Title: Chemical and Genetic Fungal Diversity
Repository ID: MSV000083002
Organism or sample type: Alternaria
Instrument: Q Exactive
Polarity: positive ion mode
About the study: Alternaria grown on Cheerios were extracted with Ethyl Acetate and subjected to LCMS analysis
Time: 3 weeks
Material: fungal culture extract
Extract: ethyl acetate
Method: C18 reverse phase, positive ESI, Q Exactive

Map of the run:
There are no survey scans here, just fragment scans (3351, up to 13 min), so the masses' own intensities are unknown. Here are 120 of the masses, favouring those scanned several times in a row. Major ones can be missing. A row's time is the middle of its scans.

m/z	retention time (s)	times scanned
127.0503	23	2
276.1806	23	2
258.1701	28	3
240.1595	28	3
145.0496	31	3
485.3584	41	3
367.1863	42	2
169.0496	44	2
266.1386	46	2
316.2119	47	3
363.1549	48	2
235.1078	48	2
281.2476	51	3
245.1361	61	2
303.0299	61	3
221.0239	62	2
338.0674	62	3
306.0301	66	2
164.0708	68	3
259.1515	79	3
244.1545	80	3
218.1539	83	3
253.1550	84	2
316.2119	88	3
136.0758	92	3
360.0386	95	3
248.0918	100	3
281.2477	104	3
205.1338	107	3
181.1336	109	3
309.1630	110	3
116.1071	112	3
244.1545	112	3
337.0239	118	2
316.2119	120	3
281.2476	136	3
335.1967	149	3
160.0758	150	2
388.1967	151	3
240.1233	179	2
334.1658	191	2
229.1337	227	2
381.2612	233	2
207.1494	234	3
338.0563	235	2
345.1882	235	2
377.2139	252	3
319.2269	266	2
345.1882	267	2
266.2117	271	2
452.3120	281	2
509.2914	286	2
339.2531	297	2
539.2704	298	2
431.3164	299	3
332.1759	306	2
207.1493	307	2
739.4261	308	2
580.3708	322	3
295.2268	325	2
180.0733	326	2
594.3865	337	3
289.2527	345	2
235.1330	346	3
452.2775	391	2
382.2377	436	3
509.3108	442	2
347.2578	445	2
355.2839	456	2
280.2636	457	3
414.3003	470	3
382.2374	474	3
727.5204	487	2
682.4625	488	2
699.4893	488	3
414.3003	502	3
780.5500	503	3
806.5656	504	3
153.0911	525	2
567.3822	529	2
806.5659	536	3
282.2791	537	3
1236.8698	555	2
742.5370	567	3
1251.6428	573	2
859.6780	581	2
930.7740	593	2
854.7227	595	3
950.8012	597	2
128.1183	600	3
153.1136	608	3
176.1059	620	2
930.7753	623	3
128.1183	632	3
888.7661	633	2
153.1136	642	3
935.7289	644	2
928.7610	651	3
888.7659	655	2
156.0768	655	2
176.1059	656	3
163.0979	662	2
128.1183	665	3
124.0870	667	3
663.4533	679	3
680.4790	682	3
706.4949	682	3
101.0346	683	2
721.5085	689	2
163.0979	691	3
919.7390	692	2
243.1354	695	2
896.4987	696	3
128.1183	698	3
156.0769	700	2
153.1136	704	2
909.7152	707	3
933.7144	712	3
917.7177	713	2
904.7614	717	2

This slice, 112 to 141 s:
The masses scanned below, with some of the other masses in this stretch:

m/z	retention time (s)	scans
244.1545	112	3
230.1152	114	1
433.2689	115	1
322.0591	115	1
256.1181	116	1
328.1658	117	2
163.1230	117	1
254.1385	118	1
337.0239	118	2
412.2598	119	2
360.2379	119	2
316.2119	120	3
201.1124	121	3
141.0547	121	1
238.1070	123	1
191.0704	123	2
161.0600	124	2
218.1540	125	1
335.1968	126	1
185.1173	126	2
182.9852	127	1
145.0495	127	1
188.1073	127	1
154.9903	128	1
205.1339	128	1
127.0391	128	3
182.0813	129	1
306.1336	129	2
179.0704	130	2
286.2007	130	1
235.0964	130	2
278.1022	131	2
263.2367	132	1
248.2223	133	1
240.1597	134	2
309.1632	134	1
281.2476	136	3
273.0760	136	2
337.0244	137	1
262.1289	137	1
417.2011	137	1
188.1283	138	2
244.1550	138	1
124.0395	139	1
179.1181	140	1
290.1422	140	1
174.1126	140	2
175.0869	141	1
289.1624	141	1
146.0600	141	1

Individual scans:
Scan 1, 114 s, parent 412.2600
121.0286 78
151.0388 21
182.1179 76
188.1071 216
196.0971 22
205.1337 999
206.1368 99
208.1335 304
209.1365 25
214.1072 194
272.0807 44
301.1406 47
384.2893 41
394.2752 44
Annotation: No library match. Tentative formulas, best first: C24H34N3O3+ 0.18.

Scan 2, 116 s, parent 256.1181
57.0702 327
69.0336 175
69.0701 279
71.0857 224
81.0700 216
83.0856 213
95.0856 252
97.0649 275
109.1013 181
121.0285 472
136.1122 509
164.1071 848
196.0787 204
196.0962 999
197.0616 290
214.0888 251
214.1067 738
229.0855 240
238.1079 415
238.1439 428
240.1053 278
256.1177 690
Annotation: Ion formula probably C12H18NO5+.
Structure candidates for C12H17NO5 [M+H]+, most likely first:
- 0.10 Rubrobramide, CC(C)CC12NC(=O)C3(O)C(=O)CC(C)(OC13)O2
- 0.04 CCC(C)C12NC(=O)C3(O)C(=O)CC(C)(OC31)O2
- 0.86 other
Annotated peaks:
- 57.0702 = C4H9+ (loss of C8H9NO5)
- 69.0336 = C4H5O+ (loss of C8H13NO4)
- 69.0701 = C5H9+ (loss of C7H9NO5)
- 71.0857 = C5H11+ (loss of C7H7NO5)
- 81.0700 = C6H9+ (loss of C6H9NO5)
- 83.0856 = C6H11+ (loss of C6H7NO5)
- 95.0856 = C7H11+ (loss of C5H7NO5)
- 97.0649 = C6H9O+ (loss of C6H9NO4)
- 109.1013 = C8H13+ (loss of C4H5NO5)
- 121.0285 = C7H5O2+ (loss of C5H13NO3)
- 136.1122 = C9H14N+ (loss of C3H4O5)
- 164.1071 = C10H14NO+ (loss of C2H4O4)
- 196.0962 = C10H14NO3+ (loss of C2H4O2)
- 214.1067 = C10H16NO4+ (loss of C2H2O)
- 238.1079 = C12H16NO4+ (loss of H2O)
- 256.1177 = C12H18NO5+ precursor

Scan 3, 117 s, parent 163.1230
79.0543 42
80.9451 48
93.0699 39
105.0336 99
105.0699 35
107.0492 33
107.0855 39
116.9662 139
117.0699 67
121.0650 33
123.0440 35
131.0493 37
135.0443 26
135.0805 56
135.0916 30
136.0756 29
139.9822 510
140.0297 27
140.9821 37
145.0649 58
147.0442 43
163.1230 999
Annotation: Composition C10H15N2+; not identified further. Another ion of the same compound would help confirm this.

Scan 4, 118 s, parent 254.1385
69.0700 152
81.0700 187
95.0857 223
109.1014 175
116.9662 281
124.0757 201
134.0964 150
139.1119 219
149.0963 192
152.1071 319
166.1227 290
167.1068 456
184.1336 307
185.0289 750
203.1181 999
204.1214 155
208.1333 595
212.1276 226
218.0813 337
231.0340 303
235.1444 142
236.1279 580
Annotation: Ion formula probably C13H20NO4+.
Annotated peaks:
- 69.0700 = C5H9+ (loss of C8H11NO4)
- 81.0700 = C6H9+ (loss of C7H11NO4)
- 95.0857 = C7H11+ (loss of C6H9NO4)
- 109.1014 = C8H13+ (loss of C5H7NO4)
- 124.0757 = C7H10NO+ (loss of C6H10O3)
- 134.0964 = C9H12N+ (loss of C4H8O4)
- 139.1119 = C9H15O+ (loss of C4H5NO3)
- 149.0963 = C10H13O+ (loss of C3H7NO3)
- 152.1071 = C9H14NO+ (loss of C4H6O3)
- 166.1227 = C10H16NO+ (loss of C3H4O3)
- 167.1068 = C10H15O2+ (loss of C3H5NO2)
- 184.1336 = C10H18NO2+ (loss of C3H2O2)
- 208.1333 = C12H18NO2+ (loss of CH2O2)
- 212.1276 = C11H18NO3+ (loss of C2H2O)
- 236.1279 = C13H18NO3+ (loss of H2O)

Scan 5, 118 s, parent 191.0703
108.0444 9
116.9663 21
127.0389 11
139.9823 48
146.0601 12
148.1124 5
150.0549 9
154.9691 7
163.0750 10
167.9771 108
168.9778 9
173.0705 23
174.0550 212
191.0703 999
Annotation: Ion formula probably C11H11O3+. This scan alone may not settle the call.

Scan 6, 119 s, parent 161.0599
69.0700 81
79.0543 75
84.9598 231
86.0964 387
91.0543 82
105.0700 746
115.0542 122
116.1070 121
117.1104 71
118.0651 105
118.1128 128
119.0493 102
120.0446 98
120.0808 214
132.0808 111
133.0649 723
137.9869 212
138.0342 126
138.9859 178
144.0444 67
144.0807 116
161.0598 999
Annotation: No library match. No confident formula. Mass differences fit CO to 133.0649, C2H2O to 119.0493, CH2O2 to 115.0542. Low-mass fragments fit 115.0542 C9H7+, 105.0700 C8H9+, 91.0543 C7H7+, 86.0964 C5H12N+, 79.0543 C6H7+. Often a marker: 86.0964 (leucine or isoleucine immonium); isomers are possible.

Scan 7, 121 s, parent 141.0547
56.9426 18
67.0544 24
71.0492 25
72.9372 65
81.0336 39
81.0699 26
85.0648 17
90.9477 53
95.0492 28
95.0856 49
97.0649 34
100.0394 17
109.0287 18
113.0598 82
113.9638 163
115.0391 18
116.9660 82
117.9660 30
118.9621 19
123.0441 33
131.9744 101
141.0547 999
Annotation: Ion formula probably C7H9O3+.

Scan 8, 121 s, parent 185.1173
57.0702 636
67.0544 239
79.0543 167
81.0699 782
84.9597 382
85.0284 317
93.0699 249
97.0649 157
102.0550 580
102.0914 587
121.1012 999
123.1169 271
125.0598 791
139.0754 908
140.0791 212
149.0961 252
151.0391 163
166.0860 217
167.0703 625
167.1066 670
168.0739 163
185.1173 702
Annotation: Ion C10H17O3+, likely [M+H]+ of C10H16O3; structure open.
Annotated peaks:
- 57.0702 = C4H9+ (loss of C6H8O3)
- 67.0544 = C5H7+ (loss of C5H10O3)
- 79.0543 = C6H7+ (loss of C4H10O3)
- 81.0699 = C6H9+ (loss of C4H8O3)
- 85.0284 = C4H5O2+ (loss of C6H12O)
- 93.0699 = C7H9+ (loss of C3H8O3)
- 97.0649 = C6H9O+ (loss of C4H8O2)
- 121.1012 = C9H13+ (loss of CH2O2 + H2O)
- 123.1169 = C9H15+ (loss of CH2O3)
- 125.0598 = C7H9O2+ (loss of C3H8O)
- 139.0754 = C8H11O2+ (loss of C2H6O)
- 149.0961 = C10H13O+ (loss of 2 H2O)
- 167.1066 = C10H15O2+ (loss of H2O)
- 185.1173 = C10H17O3+ precursor

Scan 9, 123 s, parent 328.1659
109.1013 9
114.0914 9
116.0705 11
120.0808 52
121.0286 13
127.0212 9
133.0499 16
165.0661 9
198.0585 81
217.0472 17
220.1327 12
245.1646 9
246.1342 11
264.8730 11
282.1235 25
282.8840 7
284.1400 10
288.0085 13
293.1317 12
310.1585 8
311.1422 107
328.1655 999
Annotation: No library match. No confident formula. Mass differences fit C2H6O to 282.1235. Low-mass fragments fit 120.0808 C8H10N+, 116.0705 C5H10NO2+, 114.0914 C6H12NO+, 109.1013 C8H13+. Often a marker: 120.0808 (phenylalanine immonium); isomers are possible.

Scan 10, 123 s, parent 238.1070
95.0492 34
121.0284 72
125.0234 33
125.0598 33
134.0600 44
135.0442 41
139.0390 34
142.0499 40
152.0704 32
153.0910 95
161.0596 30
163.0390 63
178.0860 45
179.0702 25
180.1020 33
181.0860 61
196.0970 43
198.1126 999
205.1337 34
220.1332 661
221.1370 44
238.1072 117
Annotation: Ion formula probably C12H16NO4+.
Annotated peaks:
- 121.0284 = C7H5O2+ (loss of C5H11NO2)
- 134.0600 = C8H8NO+ (loss of C4H8O3)
- 135.0442 = C8H7O2+ (loss of C4H9NO2)
- 142.0499 = C6H8NO3+ (loss of C6H8O)
- 153.0910 = C9H13O2+ (loss of C3H3NO2)
- 163.0390 = C9H7O3+ (loss of C3H9NO)
- 178.0860 = C10H12NO2+ (loss of C2H4O2)
- 181.0860 = C10H13O3+ (loss of C2H3NO)
- 196.0970 = C10H14NO3+ (loss of C2H2O)
- 238.1072 = C12H16NO4+ precursor

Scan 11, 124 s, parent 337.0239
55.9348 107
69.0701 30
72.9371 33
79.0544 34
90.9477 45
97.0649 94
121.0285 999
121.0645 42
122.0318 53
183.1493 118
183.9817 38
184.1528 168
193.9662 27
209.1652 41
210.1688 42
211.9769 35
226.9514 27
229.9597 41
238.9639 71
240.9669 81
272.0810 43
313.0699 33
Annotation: Reads as iron adduct ion (FeC13H15NO6+). This scan alone may not settle the call.

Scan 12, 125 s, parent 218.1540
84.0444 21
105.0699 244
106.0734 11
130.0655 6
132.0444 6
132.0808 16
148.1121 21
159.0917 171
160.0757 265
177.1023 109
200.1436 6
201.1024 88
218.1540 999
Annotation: Ion C14H20NO+, likely [M+H]+ of C14H19NO; structure open.
Annotated peaks:
- 84.0444 = C4H6NO+ (loss of C10H14)
- 105.0699 = C8H9+ (loss of C6H11NO)
- 132.0808 = C9H10N+ (loss of C5H10O)
- 148.1121 = C10H14N+ (loss of C4H6O)
- 160.0757 = C10H10NO+ (loss of C4H10)
- 218.1540 = C14H20NO+ precursor

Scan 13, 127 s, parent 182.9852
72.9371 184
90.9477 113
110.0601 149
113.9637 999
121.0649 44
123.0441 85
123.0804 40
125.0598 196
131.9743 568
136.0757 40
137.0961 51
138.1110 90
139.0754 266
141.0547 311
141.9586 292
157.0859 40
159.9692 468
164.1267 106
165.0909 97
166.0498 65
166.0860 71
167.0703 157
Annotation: Reads as iron adduct ion (FeC5H7N2O2+).

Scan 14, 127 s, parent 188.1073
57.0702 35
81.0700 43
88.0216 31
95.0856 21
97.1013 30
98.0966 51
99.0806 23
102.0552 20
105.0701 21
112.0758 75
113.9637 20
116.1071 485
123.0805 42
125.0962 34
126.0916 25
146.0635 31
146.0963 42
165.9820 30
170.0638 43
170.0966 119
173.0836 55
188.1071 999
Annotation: Composition C12H14NO+; not identified further.

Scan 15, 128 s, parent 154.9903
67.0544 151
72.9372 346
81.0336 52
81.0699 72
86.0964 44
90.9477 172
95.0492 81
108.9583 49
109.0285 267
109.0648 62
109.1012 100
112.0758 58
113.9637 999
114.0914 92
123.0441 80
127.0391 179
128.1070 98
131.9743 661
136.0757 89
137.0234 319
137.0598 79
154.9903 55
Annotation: Reads as iron adduct ion (FeC4H7N2O+).

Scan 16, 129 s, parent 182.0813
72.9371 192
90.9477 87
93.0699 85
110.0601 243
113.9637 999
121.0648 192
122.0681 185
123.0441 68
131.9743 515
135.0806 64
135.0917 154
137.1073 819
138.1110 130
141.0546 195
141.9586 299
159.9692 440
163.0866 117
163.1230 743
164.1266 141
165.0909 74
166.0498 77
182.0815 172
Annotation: Ion C9H12NO3+, likely [M+H]+ of C9H11NO3; structure open. Much of the strong signal is not assigned to this ion.

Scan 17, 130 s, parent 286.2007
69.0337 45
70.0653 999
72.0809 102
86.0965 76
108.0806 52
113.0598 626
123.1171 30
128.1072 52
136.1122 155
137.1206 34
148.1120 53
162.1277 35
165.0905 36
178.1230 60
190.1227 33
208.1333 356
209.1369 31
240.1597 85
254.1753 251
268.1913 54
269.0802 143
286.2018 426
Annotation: Ion formula probably C15H28NO4+.
Annotated peaks:
- 69.0337 = C4H5O+
- 70.0653 = C4H8N+
- 72.0809 = C4H10N+
- 86.0965 = C5H12N+
- 108.0806 = C7H10N+ (loss of C8H18O4)
- 113.0598 = C6H9O2+ (loss of C9H19NO2)
- 128.1072 = C7H14NO+ (loss of C8H14O3)
- 136.1122 = C9H14N+ (loss of C6H14O4)
- 148.1120 = C10H14N+
- 208.1333 = C12H18NO2+
- 240.1597 = C13H22NO3+ (loss of C2H6O)
- 254.1753 = C14H24NO3+ (loss of CH4O)
- 268.1913 = C15H26NO3+ (loss of H2O)
- 286.2018 = C15H28NO4+ precursor

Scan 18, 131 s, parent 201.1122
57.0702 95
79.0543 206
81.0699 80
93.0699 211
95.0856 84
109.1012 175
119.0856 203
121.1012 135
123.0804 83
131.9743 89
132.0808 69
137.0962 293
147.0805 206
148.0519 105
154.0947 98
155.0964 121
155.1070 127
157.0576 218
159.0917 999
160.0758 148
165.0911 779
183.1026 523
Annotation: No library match. No confident formula. Mass differences fit H2O to 183.1026, 2 H2O to 165.0911, 3 H2O to 147.0805, CH2O2 + H2O to 137.0962. Low-mass fragments fit 159.0917 C10H11N2+, 155.1070 C9H15O2+, 137.0962 C9H13O+, 132.0808 C9H10N+, 123.0804 C8H11O+, 121.1012 C9H13+, 109.1012 C8H13+, 95.0856 C7H11+, 93.0699 C7H9+, 81.0699 C6H9+, 79.0543 C6H7+, 57.0702 C4H9+. Often a marker: 159.0917 (tryptophan immonium); isomers are possible.

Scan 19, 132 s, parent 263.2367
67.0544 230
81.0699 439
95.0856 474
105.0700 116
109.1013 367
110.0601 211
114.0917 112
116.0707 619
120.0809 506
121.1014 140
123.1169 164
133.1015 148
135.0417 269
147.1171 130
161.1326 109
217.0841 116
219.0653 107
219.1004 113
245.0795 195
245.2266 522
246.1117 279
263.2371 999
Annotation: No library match. No confident formula. Mass differences fit H2O to 245.2266. Low-mass fragments fit 161.1326 C12H17+, 147.1171 C11H15+, 133.1015 C10H13+, 123.1169 C9H15+, 121.1014 C9H13+, 109.1013 C8H13+, 105.0700 C8H9+, 95.0856 C7H11+, 81.0699 C6H9+, 67.0544 C5H7+.

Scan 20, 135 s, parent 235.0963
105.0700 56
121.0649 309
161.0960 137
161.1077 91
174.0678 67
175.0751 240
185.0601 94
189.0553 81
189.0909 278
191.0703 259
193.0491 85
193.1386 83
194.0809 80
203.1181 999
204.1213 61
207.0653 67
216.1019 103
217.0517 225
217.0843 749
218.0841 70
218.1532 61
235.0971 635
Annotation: Ion C13H15O4+, likely [M+H]+ of C13H14O4; structure open.

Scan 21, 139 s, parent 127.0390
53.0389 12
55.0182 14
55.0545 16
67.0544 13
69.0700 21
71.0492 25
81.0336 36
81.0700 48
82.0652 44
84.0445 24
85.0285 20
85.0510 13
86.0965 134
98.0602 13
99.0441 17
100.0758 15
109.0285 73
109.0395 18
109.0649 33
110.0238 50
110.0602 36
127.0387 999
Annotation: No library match. No confident formula. Mass differences fit H2O to 109.0285, CO to 99.0441, C2H2O to 85.0285, CH2O2 to 81.0336. Low-mass fragments fit 109.0285 C6H5O2+, 99.0441 C5H7O2+, 85.0285 C4H5O2+, 81.0336 C5H5O+, 71.0492 C4H7O+, 67.0544 C5H7+, 55.0545 C4H7+, 55.0182 C3H3O+, 53.0389 C4H5+.

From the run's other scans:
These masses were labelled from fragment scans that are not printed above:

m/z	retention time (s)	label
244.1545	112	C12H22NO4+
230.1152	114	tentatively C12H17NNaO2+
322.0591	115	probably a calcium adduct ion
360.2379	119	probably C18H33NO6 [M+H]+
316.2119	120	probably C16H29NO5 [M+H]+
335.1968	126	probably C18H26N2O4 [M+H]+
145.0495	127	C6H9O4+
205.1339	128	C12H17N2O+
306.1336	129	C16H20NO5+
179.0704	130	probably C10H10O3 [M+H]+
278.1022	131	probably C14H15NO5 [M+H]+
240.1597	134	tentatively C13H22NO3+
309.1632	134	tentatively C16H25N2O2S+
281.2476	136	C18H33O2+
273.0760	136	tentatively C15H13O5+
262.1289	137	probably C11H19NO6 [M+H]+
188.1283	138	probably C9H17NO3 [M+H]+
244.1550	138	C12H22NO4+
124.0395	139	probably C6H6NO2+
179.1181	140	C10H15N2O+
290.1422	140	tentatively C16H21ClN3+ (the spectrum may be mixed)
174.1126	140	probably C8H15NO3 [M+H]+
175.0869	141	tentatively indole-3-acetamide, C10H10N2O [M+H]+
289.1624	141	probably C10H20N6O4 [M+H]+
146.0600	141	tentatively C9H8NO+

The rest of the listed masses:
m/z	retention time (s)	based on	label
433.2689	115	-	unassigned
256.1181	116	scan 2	tentatively C12H18NO5+
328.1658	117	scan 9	unassigned
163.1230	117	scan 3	probably C10H15N2+
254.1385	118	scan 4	tentatively C13H20NO4+
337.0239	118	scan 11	probably an iron adduct ion
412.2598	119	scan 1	unassigned
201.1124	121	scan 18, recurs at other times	unassigned (perhaps background, or a peak's tail)
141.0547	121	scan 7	tentatively C7H9O3+
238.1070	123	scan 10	tentatively C12H16NO4+
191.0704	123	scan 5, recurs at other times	tentatively C11H11O3+ (perhaps background, or a peak's tail)
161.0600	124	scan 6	unassigned
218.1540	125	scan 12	probably C14H19NO [M+H]+
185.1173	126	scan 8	probably C10H16O3 [M+H]+
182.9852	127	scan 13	probably an iron adduct ion
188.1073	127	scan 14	probably C12H14NO+
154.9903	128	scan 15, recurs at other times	probably an iron adduct ion (perhaps background, or a peak's tail)
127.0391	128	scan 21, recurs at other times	unassigned (perhaps background, or a peak's tail)
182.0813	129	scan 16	probably C9H11NO3 [M+H]+ (the spectrum may be mixed)
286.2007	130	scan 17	tentatively C15H28NO4+
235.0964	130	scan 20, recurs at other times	probably C13H14O4 [M+H]+ (perhaps background, or a peak's tail)
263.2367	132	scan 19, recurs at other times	unassigned (perhaps background, or a peak's tail)
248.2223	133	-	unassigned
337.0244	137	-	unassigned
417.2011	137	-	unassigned